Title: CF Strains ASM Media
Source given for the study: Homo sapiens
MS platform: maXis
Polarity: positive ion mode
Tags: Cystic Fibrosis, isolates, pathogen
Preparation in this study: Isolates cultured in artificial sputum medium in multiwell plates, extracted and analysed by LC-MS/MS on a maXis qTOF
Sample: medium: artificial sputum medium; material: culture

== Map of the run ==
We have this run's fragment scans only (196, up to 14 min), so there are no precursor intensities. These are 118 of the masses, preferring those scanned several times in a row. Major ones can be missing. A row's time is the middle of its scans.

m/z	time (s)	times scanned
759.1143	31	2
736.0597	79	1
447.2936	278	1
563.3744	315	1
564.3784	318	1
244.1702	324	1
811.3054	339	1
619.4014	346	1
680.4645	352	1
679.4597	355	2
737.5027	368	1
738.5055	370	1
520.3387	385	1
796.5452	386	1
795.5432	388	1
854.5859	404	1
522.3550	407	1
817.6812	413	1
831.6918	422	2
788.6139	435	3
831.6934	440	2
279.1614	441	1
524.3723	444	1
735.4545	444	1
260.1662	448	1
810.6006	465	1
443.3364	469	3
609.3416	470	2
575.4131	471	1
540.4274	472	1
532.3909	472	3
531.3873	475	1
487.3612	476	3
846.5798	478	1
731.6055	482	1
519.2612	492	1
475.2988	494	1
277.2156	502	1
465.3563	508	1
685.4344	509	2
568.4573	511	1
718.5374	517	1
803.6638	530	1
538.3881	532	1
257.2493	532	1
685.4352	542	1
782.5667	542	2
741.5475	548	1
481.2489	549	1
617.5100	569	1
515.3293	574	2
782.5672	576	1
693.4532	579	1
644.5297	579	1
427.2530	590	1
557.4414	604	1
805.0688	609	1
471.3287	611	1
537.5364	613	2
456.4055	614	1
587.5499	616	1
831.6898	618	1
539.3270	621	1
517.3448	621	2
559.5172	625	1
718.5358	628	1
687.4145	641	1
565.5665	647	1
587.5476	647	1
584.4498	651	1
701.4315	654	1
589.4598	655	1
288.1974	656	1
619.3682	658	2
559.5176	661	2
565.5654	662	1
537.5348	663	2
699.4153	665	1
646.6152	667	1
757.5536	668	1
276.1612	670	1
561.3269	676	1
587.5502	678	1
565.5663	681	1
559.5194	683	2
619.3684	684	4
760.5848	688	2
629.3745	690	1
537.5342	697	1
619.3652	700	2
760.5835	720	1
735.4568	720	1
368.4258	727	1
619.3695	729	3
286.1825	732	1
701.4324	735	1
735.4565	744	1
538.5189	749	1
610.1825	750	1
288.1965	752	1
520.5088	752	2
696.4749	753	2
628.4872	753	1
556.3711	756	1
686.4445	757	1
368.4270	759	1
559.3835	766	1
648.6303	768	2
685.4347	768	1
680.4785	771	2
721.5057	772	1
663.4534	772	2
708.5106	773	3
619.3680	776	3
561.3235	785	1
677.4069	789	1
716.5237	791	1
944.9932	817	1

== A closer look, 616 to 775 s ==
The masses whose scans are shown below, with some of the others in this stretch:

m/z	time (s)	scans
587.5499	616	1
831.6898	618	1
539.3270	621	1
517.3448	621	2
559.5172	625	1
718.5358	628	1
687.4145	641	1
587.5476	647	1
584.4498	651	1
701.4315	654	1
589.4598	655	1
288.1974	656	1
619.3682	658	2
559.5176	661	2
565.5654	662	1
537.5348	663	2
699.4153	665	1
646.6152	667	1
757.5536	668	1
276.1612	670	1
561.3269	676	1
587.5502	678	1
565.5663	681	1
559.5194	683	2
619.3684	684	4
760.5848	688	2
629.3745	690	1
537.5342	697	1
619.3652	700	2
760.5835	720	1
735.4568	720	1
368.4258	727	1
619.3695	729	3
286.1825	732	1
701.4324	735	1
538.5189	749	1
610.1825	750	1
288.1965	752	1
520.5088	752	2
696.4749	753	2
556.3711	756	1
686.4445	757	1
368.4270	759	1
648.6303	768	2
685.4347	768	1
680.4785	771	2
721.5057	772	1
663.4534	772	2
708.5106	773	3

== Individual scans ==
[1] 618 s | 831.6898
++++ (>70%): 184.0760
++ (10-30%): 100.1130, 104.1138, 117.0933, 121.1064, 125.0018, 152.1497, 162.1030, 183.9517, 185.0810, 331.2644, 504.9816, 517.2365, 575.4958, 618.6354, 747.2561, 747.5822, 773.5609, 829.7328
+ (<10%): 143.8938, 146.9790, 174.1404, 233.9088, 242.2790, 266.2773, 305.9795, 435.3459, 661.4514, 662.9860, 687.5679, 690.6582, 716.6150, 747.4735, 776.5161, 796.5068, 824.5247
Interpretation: Best ion formula, uncertain: C47H96N2O7P+. This scan alone may not settle the call.

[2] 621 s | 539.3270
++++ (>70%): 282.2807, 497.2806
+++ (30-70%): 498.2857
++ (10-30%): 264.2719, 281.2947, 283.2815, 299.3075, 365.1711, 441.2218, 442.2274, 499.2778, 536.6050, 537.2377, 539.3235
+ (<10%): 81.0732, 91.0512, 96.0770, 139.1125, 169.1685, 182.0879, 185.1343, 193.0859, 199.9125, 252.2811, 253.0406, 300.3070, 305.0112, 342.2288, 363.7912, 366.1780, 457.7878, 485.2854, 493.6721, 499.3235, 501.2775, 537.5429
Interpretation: Best ion formula, uncertain: C31H49NaO4P+. This ion alone may not settle the call. Much of the strong signal is not assigned to this ion.

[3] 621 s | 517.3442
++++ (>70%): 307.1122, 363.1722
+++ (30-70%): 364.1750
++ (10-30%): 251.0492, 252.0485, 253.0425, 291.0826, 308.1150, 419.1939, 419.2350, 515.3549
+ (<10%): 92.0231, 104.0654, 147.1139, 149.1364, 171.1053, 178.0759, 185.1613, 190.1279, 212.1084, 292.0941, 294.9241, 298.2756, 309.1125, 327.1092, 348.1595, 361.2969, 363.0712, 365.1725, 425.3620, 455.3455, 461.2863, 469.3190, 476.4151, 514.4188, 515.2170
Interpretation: Ion formula C31H50O4P+; adduct and structure open. This scan alone may not settle the call.

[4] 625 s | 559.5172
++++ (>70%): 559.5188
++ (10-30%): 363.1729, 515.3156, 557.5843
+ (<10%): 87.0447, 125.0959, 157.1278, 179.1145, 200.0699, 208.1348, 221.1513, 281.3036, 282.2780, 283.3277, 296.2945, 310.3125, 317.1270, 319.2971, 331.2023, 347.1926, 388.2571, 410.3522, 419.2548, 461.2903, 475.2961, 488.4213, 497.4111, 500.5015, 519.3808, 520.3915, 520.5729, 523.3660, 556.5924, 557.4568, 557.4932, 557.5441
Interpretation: Best ion formula, uncertain: C34H68N2NaO2+. This ion alone may not settle the call.

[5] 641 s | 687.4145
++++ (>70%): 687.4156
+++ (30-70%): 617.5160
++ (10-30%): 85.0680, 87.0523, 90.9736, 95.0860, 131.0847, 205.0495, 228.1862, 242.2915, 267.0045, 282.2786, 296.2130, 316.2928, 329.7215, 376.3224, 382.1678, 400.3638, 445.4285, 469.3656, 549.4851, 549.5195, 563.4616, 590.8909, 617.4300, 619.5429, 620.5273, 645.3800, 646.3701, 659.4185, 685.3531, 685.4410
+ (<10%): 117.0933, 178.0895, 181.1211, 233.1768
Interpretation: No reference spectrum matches. Formula: undetermined. Neutral losses: CO to 659.4185. Fragments with one fitting formula: 95.0860 C7H11+.

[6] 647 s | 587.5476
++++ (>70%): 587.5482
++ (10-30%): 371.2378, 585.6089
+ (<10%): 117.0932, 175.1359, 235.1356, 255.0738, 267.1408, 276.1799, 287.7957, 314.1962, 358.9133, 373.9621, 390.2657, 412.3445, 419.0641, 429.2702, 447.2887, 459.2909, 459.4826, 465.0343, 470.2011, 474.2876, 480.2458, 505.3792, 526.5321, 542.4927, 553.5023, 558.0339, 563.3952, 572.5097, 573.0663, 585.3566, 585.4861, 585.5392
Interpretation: Best ion formula, uncertain: C36H72N2NaO2+. This ion alone may not settle the call.

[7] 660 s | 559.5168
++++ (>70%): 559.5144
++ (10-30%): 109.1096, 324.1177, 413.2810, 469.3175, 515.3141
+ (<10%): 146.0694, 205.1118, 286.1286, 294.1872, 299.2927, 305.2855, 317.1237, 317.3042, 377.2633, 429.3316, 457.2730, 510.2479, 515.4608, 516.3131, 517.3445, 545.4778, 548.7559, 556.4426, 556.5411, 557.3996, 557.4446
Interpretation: Best ion formula, uncertain: C34H68N2NaO2+. This ion alone may not settle the call.

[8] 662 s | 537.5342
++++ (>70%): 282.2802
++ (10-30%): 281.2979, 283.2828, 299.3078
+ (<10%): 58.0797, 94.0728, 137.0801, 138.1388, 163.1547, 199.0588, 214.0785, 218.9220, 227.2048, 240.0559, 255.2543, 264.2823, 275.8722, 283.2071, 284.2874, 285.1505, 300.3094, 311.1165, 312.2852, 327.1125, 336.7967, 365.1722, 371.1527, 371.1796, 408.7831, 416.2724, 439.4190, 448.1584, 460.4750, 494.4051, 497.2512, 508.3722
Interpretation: Best ion formula, uncertain: C34H69N2O2+.
Chance of each structure for C34H68N2O2 [M+H]+:
N-[2-(hexadecanoylamino)ethyl]hexadecanamide, CCCCCCCCCCCCCCCC(=O)NCCNC(=O)CCCCCCCCCCCCCCC: 0.29
something else: 0.71
Annotated peaks:
282.2802 = C18H36NO+
299.3078 = C18H39N2O+

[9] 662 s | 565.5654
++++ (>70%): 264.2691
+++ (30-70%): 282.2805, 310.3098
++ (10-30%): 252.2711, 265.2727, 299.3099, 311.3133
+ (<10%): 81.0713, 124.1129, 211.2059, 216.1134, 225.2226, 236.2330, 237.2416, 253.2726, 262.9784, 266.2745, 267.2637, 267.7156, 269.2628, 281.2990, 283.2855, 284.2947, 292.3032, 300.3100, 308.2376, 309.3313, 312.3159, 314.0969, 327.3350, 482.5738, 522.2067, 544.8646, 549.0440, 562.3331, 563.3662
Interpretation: [M+H]+ of C36H72N2O2; a weak lead is N-[2-(hexadecanoylamino)ethyl]octadecanamide, CCCCCCCCCCCCCCCCCC(=O)NCCNC(=O)CCCCCCCCCCCCCCC or something close to it. This scan alone may not settle the call.
Annotated peaks:
264.2691 = C18H34N+
282.2805 = C18H36NO+
284.2947 = C18H38NO+
310.3098 = C20H40NO+
327.3350 = C20H43N2O+

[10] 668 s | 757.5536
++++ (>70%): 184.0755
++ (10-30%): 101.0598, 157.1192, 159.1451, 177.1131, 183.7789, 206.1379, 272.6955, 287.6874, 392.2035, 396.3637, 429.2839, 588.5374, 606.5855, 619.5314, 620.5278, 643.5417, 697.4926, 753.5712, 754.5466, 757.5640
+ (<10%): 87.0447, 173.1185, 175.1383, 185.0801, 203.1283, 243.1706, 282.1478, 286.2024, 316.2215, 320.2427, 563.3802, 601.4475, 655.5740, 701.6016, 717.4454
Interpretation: Best ion formula, uncertain: C42H79NO8P+. The selected precursor is its M+1 isotope peak.

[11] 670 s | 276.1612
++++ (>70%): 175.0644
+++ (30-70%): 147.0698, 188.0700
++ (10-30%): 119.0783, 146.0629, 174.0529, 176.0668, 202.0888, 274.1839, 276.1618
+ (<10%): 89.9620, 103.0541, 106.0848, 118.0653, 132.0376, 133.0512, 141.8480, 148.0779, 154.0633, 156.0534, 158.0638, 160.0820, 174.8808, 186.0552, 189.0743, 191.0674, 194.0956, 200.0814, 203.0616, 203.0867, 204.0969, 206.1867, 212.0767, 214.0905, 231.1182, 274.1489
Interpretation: Likely formula C16H21NO3 ([M+H]+, ion C16H22NO3+). Much of the strong signal is not assigned to this ion.

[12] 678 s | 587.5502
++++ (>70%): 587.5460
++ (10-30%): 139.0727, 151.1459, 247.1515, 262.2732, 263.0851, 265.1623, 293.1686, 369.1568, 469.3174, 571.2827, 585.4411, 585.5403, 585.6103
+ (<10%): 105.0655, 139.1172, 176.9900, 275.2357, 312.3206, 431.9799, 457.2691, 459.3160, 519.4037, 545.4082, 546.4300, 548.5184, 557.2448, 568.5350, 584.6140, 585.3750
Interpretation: Best ion formula, uncertain: C36H72N2NaO2+. This ion alone may not settle the call.

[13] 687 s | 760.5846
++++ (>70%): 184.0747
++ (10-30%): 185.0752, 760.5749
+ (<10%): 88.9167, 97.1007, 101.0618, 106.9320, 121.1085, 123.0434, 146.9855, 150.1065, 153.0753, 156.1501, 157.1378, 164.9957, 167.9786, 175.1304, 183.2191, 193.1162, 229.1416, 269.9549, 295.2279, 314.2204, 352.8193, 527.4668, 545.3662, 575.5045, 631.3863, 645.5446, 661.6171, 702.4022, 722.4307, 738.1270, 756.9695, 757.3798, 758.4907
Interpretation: Likely the lipid PC 34:1 (C42H82NO8P, [M+H]+).
Annotated peaks:
97.1007 = C7H13+
123.0434 = C7H7O2+
146.9855 = C4H4O4P+
153.0753 = C5H13O5+
164.9957 = C4H6O5P+
229.1416 = C12H21O4+
295.2279 = C18H31O3+
527.4668 = C32H63O5+
575.5045 = C37H67O4+
645.5446 = C41H73O5+

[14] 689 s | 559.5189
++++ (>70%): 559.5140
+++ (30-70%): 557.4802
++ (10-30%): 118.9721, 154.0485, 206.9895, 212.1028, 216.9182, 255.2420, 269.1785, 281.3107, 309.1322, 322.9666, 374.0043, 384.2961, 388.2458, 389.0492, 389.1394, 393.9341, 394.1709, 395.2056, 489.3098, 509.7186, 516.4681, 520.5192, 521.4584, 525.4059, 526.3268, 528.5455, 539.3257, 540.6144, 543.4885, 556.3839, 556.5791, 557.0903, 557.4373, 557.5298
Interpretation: Best ion formula, uncertain: C34H68N2NaO2+. This ion alone may not settle the call. Much of the strong signal is not assigned to this ion.

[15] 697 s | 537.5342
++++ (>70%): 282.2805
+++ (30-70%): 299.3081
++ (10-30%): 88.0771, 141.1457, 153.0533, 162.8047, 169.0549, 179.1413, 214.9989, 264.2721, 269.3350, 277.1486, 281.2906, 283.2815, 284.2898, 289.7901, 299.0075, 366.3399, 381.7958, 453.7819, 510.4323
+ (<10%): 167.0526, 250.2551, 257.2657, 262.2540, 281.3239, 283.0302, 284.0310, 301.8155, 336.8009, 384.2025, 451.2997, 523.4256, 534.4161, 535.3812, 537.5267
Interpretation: Likely formula C34H68N2O2 ([M+H]+, ion C34H69N2O2+).

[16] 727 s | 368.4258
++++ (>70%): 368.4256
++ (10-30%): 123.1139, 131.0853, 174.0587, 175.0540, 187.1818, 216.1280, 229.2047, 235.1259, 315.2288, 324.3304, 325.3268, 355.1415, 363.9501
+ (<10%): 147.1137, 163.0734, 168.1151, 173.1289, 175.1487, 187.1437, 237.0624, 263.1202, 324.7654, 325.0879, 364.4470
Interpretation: Best ion formula, uncertain: C25H54N+. Much of the strong signal is not assigned to this ion.

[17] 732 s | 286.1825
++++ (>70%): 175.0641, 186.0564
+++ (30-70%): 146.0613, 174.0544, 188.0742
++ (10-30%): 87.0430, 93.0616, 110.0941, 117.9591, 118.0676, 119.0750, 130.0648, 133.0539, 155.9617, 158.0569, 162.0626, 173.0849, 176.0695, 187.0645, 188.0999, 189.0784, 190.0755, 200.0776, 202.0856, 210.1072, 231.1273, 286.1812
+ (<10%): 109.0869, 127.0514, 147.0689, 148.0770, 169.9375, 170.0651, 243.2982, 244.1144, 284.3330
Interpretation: Likely formula C18H23NO2 ([M+H]+, ion C18H24NO2+). Likely class: Quinolines and derivatives.
Annotated peaks:
87.0430 = C4H7O2+
130.0648 = C9H8N+
146.0613 = C9H8NO+
148.0770 = C9H10NO+
174.0544 = C10H8NO2+
186.0564 = C11H8NO2+
202.0856 = C12H12NO2+ loss of C6H12
286.1812 = C18H24NO2+ (precursor)

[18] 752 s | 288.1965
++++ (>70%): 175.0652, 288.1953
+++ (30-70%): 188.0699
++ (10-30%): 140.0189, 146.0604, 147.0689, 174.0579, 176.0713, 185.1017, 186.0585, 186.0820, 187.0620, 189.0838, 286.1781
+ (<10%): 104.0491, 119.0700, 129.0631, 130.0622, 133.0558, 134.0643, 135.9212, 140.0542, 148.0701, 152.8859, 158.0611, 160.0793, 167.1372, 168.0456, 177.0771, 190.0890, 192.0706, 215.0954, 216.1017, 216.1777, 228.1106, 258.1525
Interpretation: Ion formula C18H26NO2+; adduct and structure open.

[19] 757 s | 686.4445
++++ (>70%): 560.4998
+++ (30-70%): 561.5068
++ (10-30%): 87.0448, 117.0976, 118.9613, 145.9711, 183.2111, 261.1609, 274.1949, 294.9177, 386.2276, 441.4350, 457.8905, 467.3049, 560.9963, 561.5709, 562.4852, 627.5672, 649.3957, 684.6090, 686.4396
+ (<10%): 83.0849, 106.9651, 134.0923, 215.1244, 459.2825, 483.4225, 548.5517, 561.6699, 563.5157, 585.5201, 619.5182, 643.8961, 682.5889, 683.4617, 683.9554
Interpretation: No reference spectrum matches. Formula: undetermined. Fragments with one fitting formula: 87.0448 C4H7O2+, 83.0849 C6H11+.

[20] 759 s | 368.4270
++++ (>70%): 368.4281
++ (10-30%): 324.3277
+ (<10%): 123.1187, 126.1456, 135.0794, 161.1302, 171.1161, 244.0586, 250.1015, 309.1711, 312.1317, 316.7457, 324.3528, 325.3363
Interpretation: Best ion formula, uncertain: C25H54N+. This scan alone may not settle the call.

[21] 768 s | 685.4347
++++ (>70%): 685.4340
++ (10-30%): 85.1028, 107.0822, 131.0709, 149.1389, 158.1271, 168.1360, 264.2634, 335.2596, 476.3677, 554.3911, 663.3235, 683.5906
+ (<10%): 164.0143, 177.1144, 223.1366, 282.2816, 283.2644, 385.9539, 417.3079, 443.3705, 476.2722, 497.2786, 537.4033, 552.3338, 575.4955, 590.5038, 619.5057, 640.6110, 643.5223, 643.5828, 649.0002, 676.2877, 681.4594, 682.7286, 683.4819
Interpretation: Ion formula C42H63NaO4P+; adduct and structure open. This ion alone may not settle the call.

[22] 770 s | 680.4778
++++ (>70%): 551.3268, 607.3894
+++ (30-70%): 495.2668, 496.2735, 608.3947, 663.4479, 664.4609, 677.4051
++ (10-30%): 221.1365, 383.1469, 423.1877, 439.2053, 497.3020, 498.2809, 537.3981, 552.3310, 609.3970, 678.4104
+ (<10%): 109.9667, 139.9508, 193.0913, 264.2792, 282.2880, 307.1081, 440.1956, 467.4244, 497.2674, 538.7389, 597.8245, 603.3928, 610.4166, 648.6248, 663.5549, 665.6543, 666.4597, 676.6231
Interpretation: Likely Tris(2,4-di-tert-butylphenyl)phosphate, CC(C)(C)c1ccc(OP(=O)(Oc2ccc(C(C)(C)C)cc2C(C)(C)C)Oc2ccc(C(C)(C)C)cc2C(C)(C)C)c(C(C)(C)C)c1 (C42H63O4P, [M+NH4]+). Likely class: Organic phosphoric acids and derivatives.
Chance of each structure for C42H63O4P [M+NH4]+:
Tris(2,4-di-tert-butylphenyl)phosphate, CC(C)(C)c1ccc(OP(=O)(Oc2ccc(C(C)(C)C)cc2C(C)(C)C)Oc2ccc(C(C)(C)C)cc2C(C)(C)C)c(C(C)(C)C)c1: 0.79
something else: 0.21
Annotated peaks:
307.1081 = C16H20O4P+
439.2053 = C26H32O4P+
440.1956 = C25H31NO4P+
467.4244 = C33H55O+
495.2668 = C30H40O4P+
551.3268 = C34H48O4P+
603.3928 = C39H56O3P+
607.3894 = C38H56O4P+ loss of C4H11N
666.4597 = C41H65NO4P+ loss of CH2

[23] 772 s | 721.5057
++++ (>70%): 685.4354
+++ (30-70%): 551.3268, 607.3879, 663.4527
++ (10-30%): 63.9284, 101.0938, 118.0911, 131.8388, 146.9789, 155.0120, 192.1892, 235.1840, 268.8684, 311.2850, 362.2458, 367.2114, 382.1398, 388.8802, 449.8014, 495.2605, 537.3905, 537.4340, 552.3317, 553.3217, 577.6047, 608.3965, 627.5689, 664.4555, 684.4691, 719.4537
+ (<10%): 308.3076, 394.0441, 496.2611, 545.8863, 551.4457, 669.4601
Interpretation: Best ion formula, uncertain: C44H70N2O4P+. This ion alone may not settle the call.

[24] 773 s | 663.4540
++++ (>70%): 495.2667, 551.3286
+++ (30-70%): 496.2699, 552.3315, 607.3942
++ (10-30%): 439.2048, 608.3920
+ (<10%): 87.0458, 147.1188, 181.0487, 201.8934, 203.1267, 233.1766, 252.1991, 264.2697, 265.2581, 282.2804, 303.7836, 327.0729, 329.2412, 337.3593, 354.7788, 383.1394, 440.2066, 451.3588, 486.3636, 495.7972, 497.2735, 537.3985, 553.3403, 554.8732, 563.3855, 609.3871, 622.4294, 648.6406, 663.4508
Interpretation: Comes out with scan 22, and together they fit one molecule, C42H63O4P, as [M+NH4]+ there and [M+H]+ here. C42H63O4P, seen as [M+H]+. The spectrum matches Tris(2,4-di-tert-butylphenyl)phosphate, CC(C)(C)c1ccc(OP(=O)(Oc2ccc(C(C)(C)C)cc2C(C)(C)C)Oc2ccc(C(C)(C)C)cc2C(C)(C)C)c(C(C)(C)C)c1 (MSI level 2). Class: Organic acids and derivatives / Organic phosphoric acids and derivatives.
Annotated peaks:
383.1394 = C22H24O4P+
439.2048 = C26H32O4P+
495.2667 = C30H40O4P+
551.3286 = C34H48O4P+
553.3403 = C34H50O4P+
607.3942 = C38H56O4P+ loss of C4H8
663.4508 = C42H64O4P+ (precursor)

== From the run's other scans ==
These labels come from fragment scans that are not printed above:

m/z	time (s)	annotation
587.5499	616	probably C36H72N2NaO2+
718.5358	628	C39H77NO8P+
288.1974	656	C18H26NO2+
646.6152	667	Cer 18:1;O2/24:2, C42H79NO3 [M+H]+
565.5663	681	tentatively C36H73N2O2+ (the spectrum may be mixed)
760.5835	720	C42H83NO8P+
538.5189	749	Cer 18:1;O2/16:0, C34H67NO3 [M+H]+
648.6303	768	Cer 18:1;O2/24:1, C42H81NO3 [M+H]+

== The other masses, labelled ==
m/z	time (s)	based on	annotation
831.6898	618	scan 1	tentatively C47H96N2O7P+
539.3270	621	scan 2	tentatively C31H49NaO4P+ (the spectrum may be mixed)
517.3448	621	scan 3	probably C31H50O4P+
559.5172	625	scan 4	tentatively C34H68N2NaO2+
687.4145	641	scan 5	unlabelled
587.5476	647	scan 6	tentatively C36H72N2NaO2+
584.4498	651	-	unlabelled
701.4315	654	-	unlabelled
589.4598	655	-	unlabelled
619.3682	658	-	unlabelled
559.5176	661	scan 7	tentatively C34H68N2NaO2+
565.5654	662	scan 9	tentatively N-[2-(hexadecanoylamino)ethyl]octadecanamide or an isomer, C36H72N2O2 [M+H]+, usually a lab contaminant
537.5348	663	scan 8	tentatively C34H69N2O2+
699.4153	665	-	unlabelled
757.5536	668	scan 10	perhaps an isotope peak of C42H79NO8P+
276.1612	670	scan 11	probably C16H21NO3 [M+H]+ (the spectrum may be mixed)
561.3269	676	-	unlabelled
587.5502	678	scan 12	tentatively C36H72N2NaO2+
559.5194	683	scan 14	tentatively C34H68N2NaO2+ (the spectrum may be mixed)
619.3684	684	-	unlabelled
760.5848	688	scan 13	likely PC 34:1, C42H82NO8P [M+H]+
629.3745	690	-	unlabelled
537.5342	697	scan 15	probably C34H68N2O2 [M+H]+
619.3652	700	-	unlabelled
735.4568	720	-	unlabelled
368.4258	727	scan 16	tentatively C25H54N+ (the spectrum may be mixed)
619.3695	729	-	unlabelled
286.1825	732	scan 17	probably C18H23NO2 [M+H]+
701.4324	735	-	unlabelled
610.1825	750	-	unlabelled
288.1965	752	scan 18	probably C18H26NO2+
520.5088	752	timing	probably [M+H-H2O]+ of the molecule that gives 538.5189 (Cer 18:1;O2/16:0)
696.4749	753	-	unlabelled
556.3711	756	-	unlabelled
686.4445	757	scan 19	unlabelled
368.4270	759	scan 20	tentatively C25H54N+
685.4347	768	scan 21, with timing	probably [M+Na]+ of the molecule that gives 663.4534 (putatively Tris(2,4-di-tert-butylphenyl)phosphate), usually a lab contaminant
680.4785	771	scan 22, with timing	probably [M+NH4]+ of the molecule that gives 663.4534 (putatively Tris(2,4-di-tert-butylphenyl)phosphate), usually a lab contaminant
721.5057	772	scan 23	tentatively C44H70N2O4P+
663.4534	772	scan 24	putatively Tris(2,4-di-tert-butylphenyl)phosphate, C42H63O4P [M+H]+, usually a lab contaminant
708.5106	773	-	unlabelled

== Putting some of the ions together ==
- At 749 s, 2 masses probably come from one molecule, Cer 18:1;O2/16:0 (C34H67NO3): 538.5189 [M+H]+ and 520.5088 [M+H-H2O]+.
- At 772 s, 3 masses probably come from one molecule, putatively Tris(2,4-di-tert-butylphenyl)phosphate (C42H63O4P), usually a lab contaminant: 663.4534 [M+H]+, 685.4347 [M+Na]+ and 680.4785 [M+NH4]+.